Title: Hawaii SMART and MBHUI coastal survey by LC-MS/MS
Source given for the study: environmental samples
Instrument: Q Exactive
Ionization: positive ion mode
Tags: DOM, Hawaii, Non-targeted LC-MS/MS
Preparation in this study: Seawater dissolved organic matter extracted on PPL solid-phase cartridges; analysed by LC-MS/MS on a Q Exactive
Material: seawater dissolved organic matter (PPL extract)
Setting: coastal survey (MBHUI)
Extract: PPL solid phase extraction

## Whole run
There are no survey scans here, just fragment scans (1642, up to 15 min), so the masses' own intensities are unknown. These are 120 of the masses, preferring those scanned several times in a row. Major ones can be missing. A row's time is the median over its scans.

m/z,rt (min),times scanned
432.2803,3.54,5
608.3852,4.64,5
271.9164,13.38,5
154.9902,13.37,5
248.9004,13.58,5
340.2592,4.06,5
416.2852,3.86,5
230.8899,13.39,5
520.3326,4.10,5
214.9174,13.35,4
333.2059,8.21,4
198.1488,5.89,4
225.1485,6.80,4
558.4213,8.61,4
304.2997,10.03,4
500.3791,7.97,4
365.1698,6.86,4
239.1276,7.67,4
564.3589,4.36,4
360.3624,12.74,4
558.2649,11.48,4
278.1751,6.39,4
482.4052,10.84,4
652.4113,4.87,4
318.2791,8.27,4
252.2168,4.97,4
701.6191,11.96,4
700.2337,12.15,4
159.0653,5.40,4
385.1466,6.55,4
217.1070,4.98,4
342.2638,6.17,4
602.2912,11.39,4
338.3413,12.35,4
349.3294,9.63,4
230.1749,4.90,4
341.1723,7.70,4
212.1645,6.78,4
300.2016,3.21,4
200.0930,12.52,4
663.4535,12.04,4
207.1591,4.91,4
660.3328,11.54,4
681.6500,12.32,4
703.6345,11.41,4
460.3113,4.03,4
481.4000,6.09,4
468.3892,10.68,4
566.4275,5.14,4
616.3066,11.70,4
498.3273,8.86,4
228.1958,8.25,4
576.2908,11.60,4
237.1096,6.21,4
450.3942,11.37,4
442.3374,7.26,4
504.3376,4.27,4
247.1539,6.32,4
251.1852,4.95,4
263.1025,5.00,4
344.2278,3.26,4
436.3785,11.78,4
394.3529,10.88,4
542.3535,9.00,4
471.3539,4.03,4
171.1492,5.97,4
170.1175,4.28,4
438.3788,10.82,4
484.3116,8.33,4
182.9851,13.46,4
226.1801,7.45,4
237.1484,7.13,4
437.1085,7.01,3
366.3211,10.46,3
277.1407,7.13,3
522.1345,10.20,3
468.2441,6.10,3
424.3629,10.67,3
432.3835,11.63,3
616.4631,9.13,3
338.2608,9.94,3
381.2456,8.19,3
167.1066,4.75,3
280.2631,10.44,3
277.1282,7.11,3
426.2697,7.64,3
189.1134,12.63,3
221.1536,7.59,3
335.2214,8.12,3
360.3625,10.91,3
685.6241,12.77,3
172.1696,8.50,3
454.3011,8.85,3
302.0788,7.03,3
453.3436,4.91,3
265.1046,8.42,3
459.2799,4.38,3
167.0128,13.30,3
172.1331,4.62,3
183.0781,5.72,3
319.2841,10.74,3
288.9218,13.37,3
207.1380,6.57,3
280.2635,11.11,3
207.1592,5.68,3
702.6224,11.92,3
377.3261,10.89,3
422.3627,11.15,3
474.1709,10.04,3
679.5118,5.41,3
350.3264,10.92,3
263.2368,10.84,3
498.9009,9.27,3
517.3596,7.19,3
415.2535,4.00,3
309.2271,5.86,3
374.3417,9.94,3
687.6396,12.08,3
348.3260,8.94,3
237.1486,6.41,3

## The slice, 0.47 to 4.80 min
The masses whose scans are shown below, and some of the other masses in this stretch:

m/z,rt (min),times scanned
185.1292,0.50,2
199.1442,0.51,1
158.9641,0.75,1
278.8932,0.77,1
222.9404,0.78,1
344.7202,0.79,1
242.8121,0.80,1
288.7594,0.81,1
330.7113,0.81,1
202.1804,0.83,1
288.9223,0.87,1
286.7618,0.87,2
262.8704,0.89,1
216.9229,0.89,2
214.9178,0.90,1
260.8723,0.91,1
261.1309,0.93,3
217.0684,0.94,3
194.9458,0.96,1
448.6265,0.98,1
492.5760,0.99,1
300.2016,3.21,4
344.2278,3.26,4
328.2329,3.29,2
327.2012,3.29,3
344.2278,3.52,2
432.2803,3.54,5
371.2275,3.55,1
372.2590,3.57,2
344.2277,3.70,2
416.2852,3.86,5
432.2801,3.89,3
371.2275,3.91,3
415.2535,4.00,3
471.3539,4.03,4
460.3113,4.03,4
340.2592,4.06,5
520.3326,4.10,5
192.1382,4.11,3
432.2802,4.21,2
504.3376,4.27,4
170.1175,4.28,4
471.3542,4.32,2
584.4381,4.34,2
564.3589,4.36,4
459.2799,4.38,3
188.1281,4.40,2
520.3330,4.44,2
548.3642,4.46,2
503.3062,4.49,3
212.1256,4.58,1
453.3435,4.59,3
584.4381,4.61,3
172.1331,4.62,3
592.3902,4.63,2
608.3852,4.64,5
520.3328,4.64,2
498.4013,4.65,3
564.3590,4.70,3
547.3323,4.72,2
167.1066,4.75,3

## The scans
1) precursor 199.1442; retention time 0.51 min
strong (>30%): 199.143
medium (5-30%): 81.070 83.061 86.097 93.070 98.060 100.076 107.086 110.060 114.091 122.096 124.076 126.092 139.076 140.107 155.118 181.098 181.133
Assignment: Likely formula C10H18N2O2 ([M+H]+, ion C10H19N2O2+). Estimated probability 0.72.
Peak formulas, by exact mass: m/z 81.070 C6H9+; m/z 83.061 C4H7N2+; m/z 86.097 C5H12N+; m/z 93.070 C7H9+; m/z 98.060 C5H8NO+; m/z 100.076 C5H10NO+ (C5H9NO lost); m/z 107.086 C8H11+ (C2H8N2O2 lost); m/z 110.060 C6H8NO+ (C4H11NO lost); m/z 114.091 C6H12NO+ (C4H7NO lost); m/z 122.096 C8H12N+ (C2H7NO2 lost); m/z 124.076 C7H10NO+ (C3H9NO lost); m/z 126.092 C7H12NO+ (C3H7NO lost); m/z 139.076 C8H11O2+ (C2H8N2 lost); m/z 140.107 C8H14NO+ (C2H5NO lost); m/z 155.118 C8H15N2O+ (C2H4O lost); m/z 181.133 C10H17N2O+ (H2O lost); m/z 199.143 C10H19N2O2+ (precursor)

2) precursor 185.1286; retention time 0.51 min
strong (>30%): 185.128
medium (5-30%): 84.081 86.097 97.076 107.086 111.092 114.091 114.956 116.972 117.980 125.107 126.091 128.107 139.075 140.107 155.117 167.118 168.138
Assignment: Likely formula C9H16N2O2 ([M+H]+, ion C9H17N2O2+). Estimated probability 0.73.
Peak formulas, by exact mass: m/z 84.081 C5H10N+; m/z 86.097 C5H12N+ (C4H5NO2 lost); m/z 97.076 C5H9N2+ (C4H8O2 lost); m/z 107.086 C8H11+ (CH6N2O2 lost); m/z 111.092 C6H11N2+ (C3H6O2 lost); m/z 114.091 C6H12NO+ (C3H5NO lost); m/z 125.107 C7H13N2+ (C2H4O2 lost); m/z 126.091 C7H12NO+ (C2H5NO lost); m/z 128.107 C7H14NO+ (C2H3NO lost); m/z 139.075 C8H11O2+ (CH6N2 lost); m/z 140.107 C8H14NO+ (CH3NO lost); m/z 167.118 C9H15N2O+ (H2O lost); m/z 185.128 C9H17N2O2+ (precursor)

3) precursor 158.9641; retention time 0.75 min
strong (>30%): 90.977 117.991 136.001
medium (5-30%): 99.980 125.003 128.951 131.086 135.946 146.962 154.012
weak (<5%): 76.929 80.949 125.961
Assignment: Reads as salt cluster ion. A better scan would help confirm this. Estimated probability 0.78.

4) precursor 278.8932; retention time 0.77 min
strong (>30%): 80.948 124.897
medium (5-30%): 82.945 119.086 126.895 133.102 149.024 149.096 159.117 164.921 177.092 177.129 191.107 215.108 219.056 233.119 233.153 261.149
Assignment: Reads as inorganic or metal-containing ion. A better scan would help confirm this. Estimated probability 0.78.

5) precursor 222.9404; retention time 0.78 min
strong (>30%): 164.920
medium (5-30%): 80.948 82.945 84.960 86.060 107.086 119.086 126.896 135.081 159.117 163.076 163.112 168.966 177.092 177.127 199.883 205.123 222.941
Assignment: Reads as inorganic or metal-containing ion. Estimated probability 0.80.

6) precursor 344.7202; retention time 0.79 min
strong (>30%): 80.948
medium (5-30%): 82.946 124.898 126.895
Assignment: Reads as inorganic or metal-containing ion. Estimated probability 0.80.

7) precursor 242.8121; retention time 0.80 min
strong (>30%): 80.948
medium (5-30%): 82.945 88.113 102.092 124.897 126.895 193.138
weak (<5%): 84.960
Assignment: Reads as inorganic or metal-containing ion. Estimated probability 0.80.

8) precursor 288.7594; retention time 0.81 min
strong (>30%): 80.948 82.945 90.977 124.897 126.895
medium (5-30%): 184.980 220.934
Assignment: Reads as inorganic or metal-containing ion. Estimated probability 0.80.

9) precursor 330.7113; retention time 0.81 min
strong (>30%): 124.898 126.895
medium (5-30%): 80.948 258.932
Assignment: Reads as inorganic or metal-containing ion. Estimated probability 0.80.

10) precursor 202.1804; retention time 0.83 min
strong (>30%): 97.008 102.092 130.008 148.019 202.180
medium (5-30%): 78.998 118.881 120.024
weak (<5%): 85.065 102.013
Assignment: Ion formula C11H24NO2+; adduct and structure open. Some main peaks are unassigned, so the spectrum may be mixed.

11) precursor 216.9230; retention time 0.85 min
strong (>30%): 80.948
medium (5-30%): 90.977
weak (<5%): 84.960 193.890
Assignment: Reads as inorganic or metal-containing ion. Estimated probability 0.80.

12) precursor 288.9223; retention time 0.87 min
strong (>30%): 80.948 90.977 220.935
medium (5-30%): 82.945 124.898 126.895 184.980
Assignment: Reads as inorganic or metal-containing ion. Estimated probability 0.80.

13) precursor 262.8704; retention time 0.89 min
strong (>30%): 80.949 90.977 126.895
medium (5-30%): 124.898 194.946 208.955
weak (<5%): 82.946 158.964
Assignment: Reads as inorganic or metal-containing ion. Estimated probability 0.80.

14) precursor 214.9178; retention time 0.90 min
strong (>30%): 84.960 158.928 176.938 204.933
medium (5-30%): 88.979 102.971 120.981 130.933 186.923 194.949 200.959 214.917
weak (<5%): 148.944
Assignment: Reads as inorganic or metal-containing ion. Estimated probability 0.80.

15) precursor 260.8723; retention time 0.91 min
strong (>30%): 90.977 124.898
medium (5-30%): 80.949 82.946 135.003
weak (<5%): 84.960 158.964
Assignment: Reads as inorganic or metal-containing ion. Estimated probability 0.80.

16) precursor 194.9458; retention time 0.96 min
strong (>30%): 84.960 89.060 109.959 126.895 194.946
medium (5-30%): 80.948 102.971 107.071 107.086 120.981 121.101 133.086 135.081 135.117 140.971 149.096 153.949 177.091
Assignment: No annotation.

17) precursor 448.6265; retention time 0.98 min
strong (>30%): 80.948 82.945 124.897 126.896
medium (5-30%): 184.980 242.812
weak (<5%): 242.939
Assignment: Reads as inorganic or metal-containing ion. Estimated probability 0.80.

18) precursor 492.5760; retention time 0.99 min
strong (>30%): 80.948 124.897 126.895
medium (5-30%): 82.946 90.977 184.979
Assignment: Reads as inorganic or metal-containing ion. Estimated probability 0.80.

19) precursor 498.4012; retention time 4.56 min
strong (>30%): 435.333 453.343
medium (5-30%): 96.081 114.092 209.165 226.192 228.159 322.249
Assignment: By mass alone: 114.092 C6H12NO+, 96.081 C6H10N+.

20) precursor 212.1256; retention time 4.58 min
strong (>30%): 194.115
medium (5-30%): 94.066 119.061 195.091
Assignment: Losses from the precursor: H2O to 194.115. Ranked ion formulas (unconfirmed): C9H19NNaO3+, score 0.36.

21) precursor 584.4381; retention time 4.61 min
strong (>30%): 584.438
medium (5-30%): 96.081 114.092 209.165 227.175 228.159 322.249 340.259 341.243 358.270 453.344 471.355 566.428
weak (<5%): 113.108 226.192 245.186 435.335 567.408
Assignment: [M+H]+ of C30H57N5O6, probably NCCCCCC(=O)NCCCCCC(=O)NCCCCCC(=O)NCCCCCC(=O)NCCCCCC(=O)O. Estimated probability 0.80. Likely class: Fatty Acyls.
Peak formulas, by exact mass: m/z 96.081 C6H10N+; m/z 113.108 C6H13N2+; m/z 114.092 C6H12NO+; m/z 209.165 C12H21N2O+; m/z 226.192 C12H24N3O+; m/z 227.175 C12H23N2O2+; m/z 228.159 C12H22NO3+; m/z 245.186 C12H25N2O3+; m/z 322.249 C18H32N3O2+; m/z 340.259 C18H34N3O3+; m/z 341.243 C16H31N5O3+•; m/z 435.335 C24H43N4O3+; m/z 453.344 C24H45N4O4+; m/z 471.355 C24H47N4O5+; m/z 566.428 C30H56N5O5+ (H2O lost); m/z 584.438 C30H58N5O6+ (precursor)
Candidates for C30H57N5O6 [M+H]+, with the chance of each: NCCCCCC(=O)NCCCCCC(=O)NCCCCCC(=O)NCCCCCC(=O)NCCCCCC(=O)O 0.80; other 0.20

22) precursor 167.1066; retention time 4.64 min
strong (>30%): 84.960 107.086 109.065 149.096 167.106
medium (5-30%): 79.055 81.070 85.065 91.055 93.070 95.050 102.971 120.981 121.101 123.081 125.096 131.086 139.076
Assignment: Ion formula C10H15O2+; adduct and structure open. Estimated probability 1.00.
Peak formulas, by exact mass: m/z 79.055 C6H7+ (C4H8O2 lost); m/z 81.070 C6H9+ (C4H6O2 lost); m/z 85.065 C5H9O+ (C5H6O lost); m/z 91.055 C7H7+ (C3H8O2 lost); m/z 93.070 C7H9+ (C3H6O2 lost); m/z 95.050 C6H7O+ (C4H8O lost); m/z 107.086 C8H11+ (C2H4O2 lost); m/z 109.065 C7H9O+ (C3H6O lost); m/z 121.101 C9H13+ (CH2O2 lost); m/z 123.081 C8H11O+ (C2H4O lost); m/z 125.096 C8H13O+ (C2H2O lost); m/z 131.086 C10H11+ (2 H2O lost); m/z 139.076 C8H11O2+ (C2H4 lost); m/z 149.096 C10H13O+ (H2O lost); m/z 167.106 C10H15O2+ (precursor)

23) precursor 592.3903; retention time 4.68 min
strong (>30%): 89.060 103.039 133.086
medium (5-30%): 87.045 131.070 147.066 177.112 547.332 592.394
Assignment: Likely formula C26H54O13 ([M+NH4]+, ion C26H58NO13+). Estimated probability 0.79. Likely class: Organooxygen compounds.
Peak formulas, by exact mass: m/z 87.045 C4H7O2+; m/z 89.060 C4H9O2+; m/z 103.039 C4H7O3+; m/z 131.070 C6H11O3+; m/z 133.086 C6H13O3+; m/z 147.066 C6H11O4+; m/z 177.112 C8H17O4+; m/z 592.394 C26H58NO13+ (precursor)
Candidates for C26H54O13 [M+NH4]+, with the chance of each: CCOCCOCCOCCOCCOCCOCCOCCOCCOCCOCCOCCOCCO 0.16; OCCOCCOCCOCCOCCOCCCCOCCOCCOCCOCCOCCOCCO 0.09; other 0.75

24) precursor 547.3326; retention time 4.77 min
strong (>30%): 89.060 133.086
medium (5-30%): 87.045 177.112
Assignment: [M+H]+ of C24H50O13, probably dodecaethylene glycol, OCCOCCOCCOCCOCCOCCOCCOCCOCCOCCOCCOCCO. Estimated probability 0.84. Likely class: Organooxygen compounds.
Peak formulas, by exact mass: m/z 87.045 C4H7O2+; m/z 89.060 C4H9O2+; m/z 133.086 C6H13O3+; m/z 177.112 C8H17O4+
Candidates for C24H50O13 [M+H]+, with the chance of each: dodecaethylene glycol, OCCOCCOCCOCCOCCOCCOCCOCCOCCOCCOCCOCCO 0.84; other 0.16

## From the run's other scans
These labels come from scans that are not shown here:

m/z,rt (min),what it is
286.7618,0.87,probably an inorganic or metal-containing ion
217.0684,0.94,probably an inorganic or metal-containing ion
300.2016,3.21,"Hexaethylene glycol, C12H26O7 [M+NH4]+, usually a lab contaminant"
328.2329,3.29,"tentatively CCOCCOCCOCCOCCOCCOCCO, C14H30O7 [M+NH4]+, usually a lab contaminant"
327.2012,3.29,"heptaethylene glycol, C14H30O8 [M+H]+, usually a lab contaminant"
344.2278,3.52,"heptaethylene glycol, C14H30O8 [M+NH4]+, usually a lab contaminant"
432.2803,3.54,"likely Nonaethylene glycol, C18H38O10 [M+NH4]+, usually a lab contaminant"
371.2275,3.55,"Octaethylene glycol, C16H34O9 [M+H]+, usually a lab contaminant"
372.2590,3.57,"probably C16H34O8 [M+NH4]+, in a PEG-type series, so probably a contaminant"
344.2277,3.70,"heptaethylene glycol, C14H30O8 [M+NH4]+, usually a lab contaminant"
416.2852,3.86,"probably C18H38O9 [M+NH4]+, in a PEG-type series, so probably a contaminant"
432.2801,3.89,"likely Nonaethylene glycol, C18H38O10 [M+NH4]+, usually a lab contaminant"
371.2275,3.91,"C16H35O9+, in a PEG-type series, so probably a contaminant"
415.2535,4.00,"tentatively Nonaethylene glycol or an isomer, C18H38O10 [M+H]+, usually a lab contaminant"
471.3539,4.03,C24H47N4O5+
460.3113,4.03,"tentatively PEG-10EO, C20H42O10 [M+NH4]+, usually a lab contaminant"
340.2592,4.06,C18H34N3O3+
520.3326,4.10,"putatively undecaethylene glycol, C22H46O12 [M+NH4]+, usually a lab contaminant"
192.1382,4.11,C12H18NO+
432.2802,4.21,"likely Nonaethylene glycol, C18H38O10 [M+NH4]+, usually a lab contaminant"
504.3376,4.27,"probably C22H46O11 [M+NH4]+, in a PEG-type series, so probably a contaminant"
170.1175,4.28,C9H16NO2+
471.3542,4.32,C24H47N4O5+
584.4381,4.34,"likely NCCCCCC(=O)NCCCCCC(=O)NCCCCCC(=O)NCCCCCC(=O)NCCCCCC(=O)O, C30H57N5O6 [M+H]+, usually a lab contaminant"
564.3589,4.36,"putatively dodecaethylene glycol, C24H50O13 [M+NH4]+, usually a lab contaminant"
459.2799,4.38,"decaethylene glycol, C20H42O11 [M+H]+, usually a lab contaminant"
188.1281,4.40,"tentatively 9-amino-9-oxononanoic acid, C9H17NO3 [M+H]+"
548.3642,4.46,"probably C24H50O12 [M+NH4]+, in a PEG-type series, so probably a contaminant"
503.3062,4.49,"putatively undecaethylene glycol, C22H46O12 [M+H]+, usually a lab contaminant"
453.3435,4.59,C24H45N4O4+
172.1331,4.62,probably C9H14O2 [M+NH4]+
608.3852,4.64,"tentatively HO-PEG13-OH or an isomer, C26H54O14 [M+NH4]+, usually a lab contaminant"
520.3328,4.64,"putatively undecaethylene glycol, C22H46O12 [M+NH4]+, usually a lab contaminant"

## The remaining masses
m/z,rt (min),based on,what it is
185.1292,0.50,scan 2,probably C9H16N2O2 [M+H]+
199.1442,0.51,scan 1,probably C10H18N2O2 [M+H]+
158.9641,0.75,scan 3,probably a salt cluster ion
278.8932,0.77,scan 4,probably an inorganic or metal-containing ion
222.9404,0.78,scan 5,probably an inorganic or metal-containing ion
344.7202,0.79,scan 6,probably an inorganic or metal-containing ion
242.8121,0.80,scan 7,probably an inorganic or metal-containing ion
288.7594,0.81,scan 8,probably an inorganic or metal-containing ion
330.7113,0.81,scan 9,probably an inorganic or metal-containing ion
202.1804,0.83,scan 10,probably C11H24NO2+ (the spectrum may be mixed)
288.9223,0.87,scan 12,probably an inorganic or metal-containing ion
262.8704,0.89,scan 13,probably an inorganic or metal-containing ion
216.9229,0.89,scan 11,probably an inorganic or metal-containing ion
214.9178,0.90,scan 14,probably an inorganic or metal-containing ion
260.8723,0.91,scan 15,probably an inorganic or metal-containing ion
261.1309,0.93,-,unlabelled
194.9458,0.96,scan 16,unlabelled
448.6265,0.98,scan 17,probably an inorganic or metal-containing ion
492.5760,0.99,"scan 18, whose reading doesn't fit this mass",unlabelled
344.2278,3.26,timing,"probably [M+NH4]+ of the molecule that gives 327.2012 (heptaethylene glycol), usually a lab contaminant"
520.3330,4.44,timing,"probably [M+NH4]+ of the molecule that gives 503.3062 (putatively undecaethylene glycol), usually a lab contaminant"
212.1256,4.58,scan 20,unlabelled
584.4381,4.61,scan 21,"likely NCCCCCC(=O)NCCCCCC(=O)NCCCCCC(=O)NCCCCCC(=O)NCCCCCC(=O)O, C30H57N5O6 [M+H]+, usually a lab contaminant"
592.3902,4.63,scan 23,"probably C26H54O13 [M+NH4]+, in a PEG-type series, so probably a contaminant"
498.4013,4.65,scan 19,unlabelled
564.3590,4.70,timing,"probably [M+NH4]+ of the molecule that gives 547.3323 (likely dodecaethylene glycol), usually a lab contaminant"
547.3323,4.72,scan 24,"likely dodecaethylene glycol, C24H50O13 [M+H]+, usually a lab contaminant"
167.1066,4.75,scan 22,C10H15O2+

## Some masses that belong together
- At 3.29 min, 2 masses probably come from one molecule, heptaethylene glycol (C14H30O8), usually a lab contaminant: 327.2012 [M+H]+ and 344.2278 [M+NH4]+.
- At 4.49 min, 2 masses probably come from one molecule, putatively undecaethylene glycol (C22H46O12), usually a lab contaminant: 503.3062 [M+H]+ and 520.3330 [M+NH4]+.
- At 4.72 min, 2 masses probably come from one molecule, likely dodecaethylene glycol (C24H50O13), usually a lab contaminant: 547.3323 [M+H]+ and 564.3590 [M+NH4]+.